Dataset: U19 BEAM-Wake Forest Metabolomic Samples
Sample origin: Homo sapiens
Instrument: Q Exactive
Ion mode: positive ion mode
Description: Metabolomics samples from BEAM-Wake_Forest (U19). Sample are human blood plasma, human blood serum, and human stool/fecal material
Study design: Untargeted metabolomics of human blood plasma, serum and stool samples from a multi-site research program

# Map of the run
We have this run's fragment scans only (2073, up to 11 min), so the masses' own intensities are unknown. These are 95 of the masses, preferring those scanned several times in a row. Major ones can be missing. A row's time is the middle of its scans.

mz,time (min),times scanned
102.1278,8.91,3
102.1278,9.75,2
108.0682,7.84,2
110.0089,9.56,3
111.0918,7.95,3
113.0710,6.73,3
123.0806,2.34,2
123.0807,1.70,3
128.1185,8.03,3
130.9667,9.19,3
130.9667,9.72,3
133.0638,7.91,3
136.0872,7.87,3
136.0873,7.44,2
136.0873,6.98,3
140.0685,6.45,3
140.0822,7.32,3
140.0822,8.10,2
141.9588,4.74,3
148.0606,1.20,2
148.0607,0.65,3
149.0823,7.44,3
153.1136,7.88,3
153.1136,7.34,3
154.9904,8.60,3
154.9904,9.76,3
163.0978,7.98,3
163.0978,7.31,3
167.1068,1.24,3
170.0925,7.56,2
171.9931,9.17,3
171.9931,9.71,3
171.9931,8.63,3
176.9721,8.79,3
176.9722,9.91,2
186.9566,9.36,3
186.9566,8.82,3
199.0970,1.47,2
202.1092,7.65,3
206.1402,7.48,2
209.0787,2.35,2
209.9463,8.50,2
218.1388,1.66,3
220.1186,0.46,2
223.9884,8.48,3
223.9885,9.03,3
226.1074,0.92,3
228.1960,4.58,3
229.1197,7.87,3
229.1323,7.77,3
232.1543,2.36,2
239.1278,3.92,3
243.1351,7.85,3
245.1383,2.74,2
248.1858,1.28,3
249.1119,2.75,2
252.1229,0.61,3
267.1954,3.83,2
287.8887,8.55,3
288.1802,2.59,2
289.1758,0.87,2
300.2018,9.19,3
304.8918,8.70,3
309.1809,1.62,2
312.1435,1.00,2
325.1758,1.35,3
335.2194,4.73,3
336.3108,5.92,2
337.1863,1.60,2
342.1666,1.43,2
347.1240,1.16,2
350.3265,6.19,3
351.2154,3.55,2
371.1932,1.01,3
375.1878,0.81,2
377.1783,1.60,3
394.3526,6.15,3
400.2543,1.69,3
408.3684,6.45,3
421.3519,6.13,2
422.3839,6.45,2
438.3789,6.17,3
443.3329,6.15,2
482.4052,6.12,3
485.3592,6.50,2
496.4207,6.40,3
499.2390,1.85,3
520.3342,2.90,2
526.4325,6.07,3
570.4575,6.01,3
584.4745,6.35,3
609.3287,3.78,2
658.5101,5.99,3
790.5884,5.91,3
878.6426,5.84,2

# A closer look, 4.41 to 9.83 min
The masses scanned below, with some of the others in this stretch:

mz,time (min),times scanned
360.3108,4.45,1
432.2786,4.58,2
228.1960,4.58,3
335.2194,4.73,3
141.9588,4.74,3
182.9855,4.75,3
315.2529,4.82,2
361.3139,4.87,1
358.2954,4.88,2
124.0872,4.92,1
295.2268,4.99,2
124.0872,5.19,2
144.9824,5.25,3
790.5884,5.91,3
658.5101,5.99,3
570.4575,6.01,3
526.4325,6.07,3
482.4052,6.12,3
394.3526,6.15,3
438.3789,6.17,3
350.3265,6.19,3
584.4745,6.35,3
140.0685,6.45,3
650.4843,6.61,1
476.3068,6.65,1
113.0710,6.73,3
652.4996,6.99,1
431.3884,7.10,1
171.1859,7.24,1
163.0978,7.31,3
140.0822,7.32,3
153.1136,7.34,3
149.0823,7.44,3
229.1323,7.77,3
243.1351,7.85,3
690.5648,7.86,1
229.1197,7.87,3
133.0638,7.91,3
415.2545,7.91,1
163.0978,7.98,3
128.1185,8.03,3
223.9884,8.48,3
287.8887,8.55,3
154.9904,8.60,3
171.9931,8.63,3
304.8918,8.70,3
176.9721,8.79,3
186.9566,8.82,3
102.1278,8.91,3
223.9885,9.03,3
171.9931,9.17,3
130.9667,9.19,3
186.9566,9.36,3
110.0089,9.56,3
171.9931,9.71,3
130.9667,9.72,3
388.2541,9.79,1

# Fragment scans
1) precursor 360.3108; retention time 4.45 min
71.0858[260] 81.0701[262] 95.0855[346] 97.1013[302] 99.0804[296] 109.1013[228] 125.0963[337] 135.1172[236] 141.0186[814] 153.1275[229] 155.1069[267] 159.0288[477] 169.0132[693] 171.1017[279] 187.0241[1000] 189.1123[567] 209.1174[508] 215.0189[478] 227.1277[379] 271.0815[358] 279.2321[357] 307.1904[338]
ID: Ion C20H42NO4+, likely [M+NH4]+ of C20H38O4; structure open. A better scan would help confirm this. Estimated probability 0.78.
Fragment ions: m/z 71.0858 C5H11+; m/z 81.0701 C6H9+; m/z 95.0855 C7H11+; m/z 97.1013 C7H13+; m/z 99.0804 C6H11O+; m/z 109.1013 C8H13+; m/z 125.0963 C8H13O+; m/z 135.1172 C10H15+; m/z 153.1275 C10H17O+; m/z 155.1069 C9H15O2+; m/z 171.1017 C9H15O3+; m/z 189.1123 C9H17O4+; m/z 279.2321 C18H31O2+

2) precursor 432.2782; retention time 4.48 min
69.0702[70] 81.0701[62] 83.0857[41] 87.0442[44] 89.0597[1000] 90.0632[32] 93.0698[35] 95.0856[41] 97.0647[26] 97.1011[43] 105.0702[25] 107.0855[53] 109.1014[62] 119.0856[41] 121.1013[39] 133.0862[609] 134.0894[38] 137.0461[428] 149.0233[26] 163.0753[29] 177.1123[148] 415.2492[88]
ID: Small ions: 137.0461 C5H5N4O+, 133.0862 C6H13O3+, 109.1014 C8H13+, 107.0855 C8H11+, 89.0597 C4H9O2+, 81.0701 C6H9+, 69.0702 C5H9+. Possible markers: 133.0862 (polyethylene glycol unit), 89.0597 (polyethylene glycol unit).

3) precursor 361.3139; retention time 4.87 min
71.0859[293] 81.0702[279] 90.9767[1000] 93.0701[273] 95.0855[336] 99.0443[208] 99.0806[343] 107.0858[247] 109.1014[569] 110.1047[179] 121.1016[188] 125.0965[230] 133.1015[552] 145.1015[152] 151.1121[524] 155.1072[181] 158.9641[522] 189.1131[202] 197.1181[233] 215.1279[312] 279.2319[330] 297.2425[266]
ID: Tentative composition C20H42NO4+. The selected precursor is its M+1 isotope peak. Estimated probability 0.52.

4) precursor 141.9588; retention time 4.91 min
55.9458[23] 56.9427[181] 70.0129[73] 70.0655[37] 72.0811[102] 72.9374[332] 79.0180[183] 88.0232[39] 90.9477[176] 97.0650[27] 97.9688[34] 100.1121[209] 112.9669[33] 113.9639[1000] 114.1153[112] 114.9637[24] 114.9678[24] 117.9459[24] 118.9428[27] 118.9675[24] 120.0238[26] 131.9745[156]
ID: Likely inorganic or metal-containing ion. Estimated probability 0.80.

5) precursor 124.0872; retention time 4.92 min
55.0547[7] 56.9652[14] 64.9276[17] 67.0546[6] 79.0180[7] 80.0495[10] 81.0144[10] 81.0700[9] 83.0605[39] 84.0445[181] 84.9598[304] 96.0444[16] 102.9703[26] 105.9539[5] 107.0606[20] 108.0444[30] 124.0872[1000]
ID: Tentative composition C6H10N3+. The call may need more than this one scan.

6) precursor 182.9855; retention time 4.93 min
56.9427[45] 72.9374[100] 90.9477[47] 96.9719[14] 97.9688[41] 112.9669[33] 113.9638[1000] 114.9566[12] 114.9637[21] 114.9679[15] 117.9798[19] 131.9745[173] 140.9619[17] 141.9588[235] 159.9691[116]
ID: Likely inorganic or metal-containing ion. Estimated probability 0.80.

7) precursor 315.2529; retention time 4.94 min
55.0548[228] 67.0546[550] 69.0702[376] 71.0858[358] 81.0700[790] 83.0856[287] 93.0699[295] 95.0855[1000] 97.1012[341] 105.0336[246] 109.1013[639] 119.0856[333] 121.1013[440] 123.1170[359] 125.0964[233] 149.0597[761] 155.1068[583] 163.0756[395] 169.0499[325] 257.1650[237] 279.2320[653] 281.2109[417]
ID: Ion C18H35O4+, likely [M+H]+ of C18H34O4; structure open. A better scan would help confirm this. Estimated probability 0.75.
Fragment ions: m/z 55.0548 C4H7+; m/z 67.0546 C5H7+; m/z 69.0702 C5H9+; m/z 71.0858 C5H11+; m/z 81.0700 C6H9+; m/z 83.0856 C6H11+; m/z 93.0699 C7H9+; m/z 95.0855 C7H11+; m/z 97.1012 C7H13+; m/z 105.0336 C7H5O+; m/z 109.1013 C8H13+; m/z 119.0856 C9H11+; m/z 121.1013 C9H13+; m/z 123.1170 C9H15+; m/z 125.0964 C8H13O+; m/z 155.1068 C9H15O2+; m/z 279.2320 C18H31O2+ loss of 2 H2O; m/z 281.2109 C17H29O3+

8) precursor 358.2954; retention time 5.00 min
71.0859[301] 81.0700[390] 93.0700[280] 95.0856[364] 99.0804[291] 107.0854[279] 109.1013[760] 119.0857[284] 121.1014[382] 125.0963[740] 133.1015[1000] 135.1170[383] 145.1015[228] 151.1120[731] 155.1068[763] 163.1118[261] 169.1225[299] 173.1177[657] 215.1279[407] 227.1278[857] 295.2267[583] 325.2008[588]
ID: Tentative composition C20H40NO4+. A better scan would help confirm this. Estimated probability 0.77.
Fragment ions: m/z 71.0859 C5H11+; m/z 81.0700 C6H9+; m/z 93.0700 C7H9+; m/z 95.0856 C7H11+; m/z 99.0804 C6H11O+; m/z 107.0854 C8H11+; m/z 109.1013 C8H13+; m/z 119.0857 C9H11+; m/z 121.1014 C9H13+; m/z 125.0963 C8H13O+; m/z 133.1015 C10H13+; m/z 135.1170 C10H15+; m/z 145.1015 C11H13+; m/z 151.1120 C10H15O+; m/z 155.1068 C9H15O2+; m/z 163.1118 C11H15O+; m/z 169.1225 C10H17O2+; m/z 173.1177 C9H17O3+; m/z 215.1279 C11H19O4+; m/z 295.2267 C18H31O3+

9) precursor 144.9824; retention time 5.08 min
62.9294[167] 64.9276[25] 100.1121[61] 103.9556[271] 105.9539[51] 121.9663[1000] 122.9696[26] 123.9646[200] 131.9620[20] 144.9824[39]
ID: Likely inorganic or metal-containing ion. Estimated probability 0.80.

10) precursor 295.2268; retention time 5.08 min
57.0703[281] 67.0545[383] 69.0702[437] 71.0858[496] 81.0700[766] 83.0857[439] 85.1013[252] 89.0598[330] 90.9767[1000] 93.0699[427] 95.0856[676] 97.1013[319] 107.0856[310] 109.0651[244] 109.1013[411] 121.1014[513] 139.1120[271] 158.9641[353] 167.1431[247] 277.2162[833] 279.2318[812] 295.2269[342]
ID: Ion C18H31O3+, likely [M+H]+ of C18H30O3; structure open. Estimated probability 0.81.
Fragment ions: m/z 57.0703 C4H9+; m/z 67.0545 C5H7+; m/z 69.0702 C5H9+; m/z 71.0858 C5H11+; m/z 81.0700 C6H9+; m/z 83.0857 C6H11+; m/z 85.1013 C6H13+; m/z 93.0699 C7H9+; m/z 95.0856 C7H11+; m/z 97.1013 C7H13+; m/z 107.0856 C8H11+; m/z 109.0651 C7H9O+; m/z 109.1013 C8H13+; m/z 121.1014 C9H13+; m/z 139.1120 C9H15O+; m/z 167.1431 C11H19O+; m/z 277.2162 C18H29O2+ loss of H2O; m/z 295.2269 precursor

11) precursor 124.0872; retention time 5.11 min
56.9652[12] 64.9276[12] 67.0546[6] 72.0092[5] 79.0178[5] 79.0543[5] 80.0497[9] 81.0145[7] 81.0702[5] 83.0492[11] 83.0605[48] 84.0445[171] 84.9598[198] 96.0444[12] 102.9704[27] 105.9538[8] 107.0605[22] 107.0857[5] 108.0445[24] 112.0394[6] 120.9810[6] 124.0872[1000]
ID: Tentative composition C6H10N3+. The call may need more than this one scan.

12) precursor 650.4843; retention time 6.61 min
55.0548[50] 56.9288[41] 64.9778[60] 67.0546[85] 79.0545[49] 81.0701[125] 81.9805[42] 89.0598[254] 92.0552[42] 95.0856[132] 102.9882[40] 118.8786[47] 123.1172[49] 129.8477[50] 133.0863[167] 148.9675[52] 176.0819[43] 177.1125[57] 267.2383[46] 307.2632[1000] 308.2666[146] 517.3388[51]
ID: Ion C34H68NO10+, likely [M+NH4]+ of C34H64O10; structure open. Estimated probability 0.89. Likely class: Fatty Acyls.
Candidates for C34H64O10 [M+NH4]+, with the chance of each: 19% CCCCCC=CCC=CCCCCCCCC(=O)OCCOCCOCCOCCOCCOCCOCCOCCO (in silico); 81% not listed
Fragment ions: m/z 55.0548 C4H7+; m/z 67.0546 C5H7+; m/z 79.0545 C6H7+; m/z 81.0701 C6H9+; m/z 95.0856 C7H11+; m/z 123.1172 C9H15+; m/z 307.2632 C20H35O2+

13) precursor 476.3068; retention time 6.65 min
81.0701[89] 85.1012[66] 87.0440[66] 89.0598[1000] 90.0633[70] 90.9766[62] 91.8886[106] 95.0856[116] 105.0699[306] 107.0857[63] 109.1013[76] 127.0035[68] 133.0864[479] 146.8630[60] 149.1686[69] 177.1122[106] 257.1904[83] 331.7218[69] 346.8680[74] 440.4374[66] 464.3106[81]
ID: Likely decaethylene glycol, OCCOCCOCCOCCOCCOCCOCCOCCOCCOCCO (C20H42O11, [M+NH4]+). Estimated probability 0.78. Likely class: Organooxygen compounds.
Candidates for C20H42O11 [M+NH4]+, with the chance of each: 78% decaethylene glycol, OCCOCCOCCOCCOCCOCCOCCOCCOCCOCCO; 3% COC(COCCOCCOCCOCCOCCOCCOCCOCCO)OC; 19% not listed
Fragment ions: m/z 81.0701 C6H9+; m/z 85.1012 C6H13+; m/z 87.0440 C4H7O2+; m/z 89.0598 C4H9O2+ from *CCOCCO; m/z 95.0856 C7H11+; m/z 105.0699 C8H9+; m/z 107.0857 C8H11+; m/z 109.1013 C8H13+; m/z 127.0035 C5H3O4+; m/z 133.0864 C6H13O3+ from *CCOCCOCCO; m/z 177.1122 C8H17O4+ from *CCOCCOCCOCCO; m/z 257.1904 C18H25O+

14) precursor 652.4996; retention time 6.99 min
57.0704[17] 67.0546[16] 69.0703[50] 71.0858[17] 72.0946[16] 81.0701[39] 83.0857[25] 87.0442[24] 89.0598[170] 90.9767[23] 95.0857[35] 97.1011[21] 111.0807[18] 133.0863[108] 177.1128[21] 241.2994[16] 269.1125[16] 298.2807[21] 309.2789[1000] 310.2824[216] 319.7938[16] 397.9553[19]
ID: Tentatively CCCCCCCCC=CCCCCCCCC(=O)OCCOCCOCCOCCOCCOCCOCCOCCO or a related isomer (C34H66O10, [M+NH4]+). Estimated probability 0.59. Likely class: Fatty Acyls.
Fragment ions: m/z 69.0703 C5H9+; m/z 309.2789 C20H37O2+

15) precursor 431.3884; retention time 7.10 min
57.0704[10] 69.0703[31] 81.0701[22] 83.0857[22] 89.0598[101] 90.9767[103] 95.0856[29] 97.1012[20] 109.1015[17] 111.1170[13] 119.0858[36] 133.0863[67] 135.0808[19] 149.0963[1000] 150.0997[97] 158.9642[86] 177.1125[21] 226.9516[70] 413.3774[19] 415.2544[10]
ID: Ion C29H51O2+, likely [M+H]+ of C29H50O2; structure open. Estimated probability 0.76.
Candidates for C29H50O2 [M+H]+, with the chance of each: 11% alpha-Tocopherol, Cc1c(C)c2c(c(C)c1O)CCC(C)(CCCC(C)CCCC(C)CCCC(C)C)O2; 5% Cc1c(C)c2c(c(C)c1O)CC(C)(CCCC(C)CCCC(C)CCCC(C)C)OC2; 4% COc1cc2c(c(C)c1C)OC(C)(CCCC(C)CCCC(C)CCCC(C)C)CC2; 80% not listed
Fragment ions: m/z 149.0963 C10H13O+

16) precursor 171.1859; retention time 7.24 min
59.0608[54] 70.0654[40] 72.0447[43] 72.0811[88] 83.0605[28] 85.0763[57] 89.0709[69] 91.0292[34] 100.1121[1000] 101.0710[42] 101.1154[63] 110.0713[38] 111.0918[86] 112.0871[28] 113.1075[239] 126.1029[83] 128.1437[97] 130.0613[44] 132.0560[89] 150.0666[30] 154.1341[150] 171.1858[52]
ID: Ion C10H23N2+, likely [M+H]+ of C10H22N2; structure open. Estimated probability 0.87.
Fragment ions: m/z 59.0608 C2H7N2+; m/z 70.0654 C4H8N+; m/z 72.0811 C4H10N+ loss of C6H13N; m/z 85.0763 C4H9N2+ loss of C6H14; m/z 100.1121 C6H14N+ loss of C4H9N; m/z 113.1075 C6H13N2+ loss of C4H10; m/z 128.1437 C8H18N+ loss of C2H5N; m/z 171.1858 precursor

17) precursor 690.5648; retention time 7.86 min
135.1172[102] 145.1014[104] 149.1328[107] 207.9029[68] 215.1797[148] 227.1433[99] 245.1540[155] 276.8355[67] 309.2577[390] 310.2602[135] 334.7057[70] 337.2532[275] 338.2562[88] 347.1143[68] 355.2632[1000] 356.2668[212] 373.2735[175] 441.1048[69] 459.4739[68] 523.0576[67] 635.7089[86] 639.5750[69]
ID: Ion C42H76NO6+, likely [M+NH4]+ of C42H72O6; structure open. Estimated probability 0.76. Likely class: Steroids and steroid derivatives.
Candidates for C42H72O6 [M+NH4]+, with the chance of each: 12% CCCCCCCCC=CCCCCCCCC(=O)OC1CCC2(C)C(C1)CC(O)C1C2CC(O)C2(C)C(C(C)CCC(=O)O)CCC12; 5% CCCCCCC(O)CCCCCCCCCCC(=O)OC1CCC2(C)C(CCC3C2CC(=O)C2(C)C(C(C)CCC(=O)O)CCC32)C1 (in silico); 83% not listed
Fragment ions: m/z 135.1172 C10H15+; m/z 145.1014 C11H13+; m/z 149.1328 C11H17+; m/z 215.1797 C16H23+; m/z 227.1433 C16H19O+; m/z 245.1540 C16H21O2+; m/z 309.2577 C23H33+; m/z 337.2532 C24H33O+; m/z 355.2632 C24H35O2+; m/z 373.2735 C24H37O3+

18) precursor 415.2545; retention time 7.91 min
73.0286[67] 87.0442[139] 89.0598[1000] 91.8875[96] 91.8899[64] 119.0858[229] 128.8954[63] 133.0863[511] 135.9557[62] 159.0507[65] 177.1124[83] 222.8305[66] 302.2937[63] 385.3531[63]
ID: Likely Nonaethylene glycol, OCCOCCOCCOCCOCCOCCOCCOCCOCCO (C18H38O10, [M+H]+). Estimated probability 0.87. Likely class: Organooxygen compounds.
Candidates for C18H38O10 [M+H]+, with the chance of each: 87% Nonaethylene glycol, OCCOCCOCCOCCOCCOCCOCCOCCOCCO; 13% not listed
Fragment ions: m/z 73.0286 C3H5O2+; m/z 87.0442 C4H7O2+; m/z 89.0598 C4H9O2+ from *CCOCCO; m/z 119.0858 C9H11+; m/z 133.0863 C6H13O3+ from *CCOCCOCCO; m/z 177.1124 C8H17O4+ from *CCOCCOCCOCCO

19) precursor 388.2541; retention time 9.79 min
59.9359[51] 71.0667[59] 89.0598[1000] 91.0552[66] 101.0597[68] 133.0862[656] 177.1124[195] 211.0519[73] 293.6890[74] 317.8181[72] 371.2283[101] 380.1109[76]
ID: Likely Octaethylene glycol, OCCOCCOCCOCCOCCOCCOCCOCCO or a close isomer (C16H34O9, [M+NH4]+). Estimated probability 0.90. Likely class: Organooxygen compounds.
Candidates for C16H34O9 [M+NH4]+, with the chance of each: 44% Octaethylene glycol, OCCOCCOCCOCCOCCOCCOCCOCCO; 56% not listed
Fragment ions: m/z 89.0598 C4H9O2+; m/z 91.0552 C7H7+; m/z 101.0597 C5H9O2+; m/z 133.0862 C6H13O3+; m/z 177.1124 C8H17O4+; m/z 371.2283 C16H35O9+ loss of NH3

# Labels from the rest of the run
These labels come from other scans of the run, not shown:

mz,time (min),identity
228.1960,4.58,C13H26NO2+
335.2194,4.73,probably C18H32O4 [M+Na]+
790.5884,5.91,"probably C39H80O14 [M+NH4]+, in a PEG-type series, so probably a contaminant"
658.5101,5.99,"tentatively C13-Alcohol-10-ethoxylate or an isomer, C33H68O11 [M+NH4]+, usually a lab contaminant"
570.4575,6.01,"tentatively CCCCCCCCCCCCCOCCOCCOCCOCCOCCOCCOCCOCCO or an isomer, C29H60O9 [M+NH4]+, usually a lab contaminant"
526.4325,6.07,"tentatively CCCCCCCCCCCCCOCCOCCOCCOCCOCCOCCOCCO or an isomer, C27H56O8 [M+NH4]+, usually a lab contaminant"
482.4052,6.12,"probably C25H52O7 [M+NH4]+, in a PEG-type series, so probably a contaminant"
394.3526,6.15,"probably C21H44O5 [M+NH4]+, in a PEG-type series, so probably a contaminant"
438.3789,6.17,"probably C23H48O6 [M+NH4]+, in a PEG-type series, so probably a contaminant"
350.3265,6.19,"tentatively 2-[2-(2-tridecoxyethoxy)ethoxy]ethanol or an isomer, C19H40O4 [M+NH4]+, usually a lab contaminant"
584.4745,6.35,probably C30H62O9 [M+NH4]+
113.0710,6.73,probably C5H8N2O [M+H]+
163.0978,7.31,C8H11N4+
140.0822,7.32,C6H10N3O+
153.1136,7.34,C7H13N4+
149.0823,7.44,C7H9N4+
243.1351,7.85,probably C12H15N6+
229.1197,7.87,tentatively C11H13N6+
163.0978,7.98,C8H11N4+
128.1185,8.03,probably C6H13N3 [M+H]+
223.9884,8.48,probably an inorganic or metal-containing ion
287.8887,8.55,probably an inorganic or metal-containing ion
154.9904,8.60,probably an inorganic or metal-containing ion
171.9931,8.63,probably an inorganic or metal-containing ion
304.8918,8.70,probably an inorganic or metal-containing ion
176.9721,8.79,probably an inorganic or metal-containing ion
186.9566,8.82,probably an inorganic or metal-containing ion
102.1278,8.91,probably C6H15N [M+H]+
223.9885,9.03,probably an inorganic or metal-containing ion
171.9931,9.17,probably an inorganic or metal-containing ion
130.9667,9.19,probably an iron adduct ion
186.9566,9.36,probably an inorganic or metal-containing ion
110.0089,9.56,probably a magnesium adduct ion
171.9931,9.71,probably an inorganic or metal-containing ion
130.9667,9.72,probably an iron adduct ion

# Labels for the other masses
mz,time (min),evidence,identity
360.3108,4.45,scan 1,probably C20H38O4 [M+NH4]+
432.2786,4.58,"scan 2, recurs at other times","unknown (perhaps background, or a peak's tail)"
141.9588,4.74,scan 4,probably an inorganic or metal-containing ion
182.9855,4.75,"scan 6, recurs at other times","probably an inorganic or metal-containing ion (perhaps background, or a peak's tail)"
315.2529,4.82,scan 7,probably C18H34O4 [M+H]+
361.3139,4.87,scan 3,perhaps an isotope peak of C20H42NO4+
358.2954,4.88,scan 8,tentatively C20H40NO4+
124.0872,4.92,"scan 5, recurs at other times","tentatively C6H10N3+ (perhaps background, or a peak's tail)"
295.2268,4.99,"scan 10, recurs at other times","probably C18H30O3 [M+H]+ (perhaps background, or a peak's tail)"
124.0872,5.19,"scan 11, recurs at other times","tentatively C6H10N3+ (perhaps background, or a peak's tail)"
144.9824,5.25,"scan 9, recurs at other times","probably an inorganic or metal-containing ion (perhaps background, or a peak's tail)"
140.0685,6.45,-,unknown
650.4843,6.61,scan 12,probably C34H64O10 [M+NH4]+
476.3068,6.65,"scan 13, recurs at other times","likely decaethylene glycol, C20H42O11 [M+NH4]+, usually a lab contaminant (perhaps background, or a peak's tail)"
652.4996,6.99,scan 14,"tentatively CCCCCCCCC=CCCCCCCCC(=O)OCCOCCOCCOCCOCCOCCOCCOCCO or an isomer, C34H66O10 [M+NH4]+, usually a lab contaminant"
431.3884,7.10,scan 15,probably C29H50O2 [M+H]+
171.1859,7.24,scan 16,probably C10H22N2 [M+H]+
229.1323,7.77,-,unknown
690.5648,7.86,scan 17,probably C42H72O6 [M+NH4]+
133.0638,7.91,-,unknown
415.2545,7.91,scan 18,"likely Nonaethylene glycol, C18H38O10 [M+H]+, usually a lab contaminant"
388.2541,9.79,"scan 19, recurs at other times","likely Octaethylene glycol or an isomer, C16H34O9 [M+NH4]+, usually a lab contaminant (perhaps background, or a peak's tail)"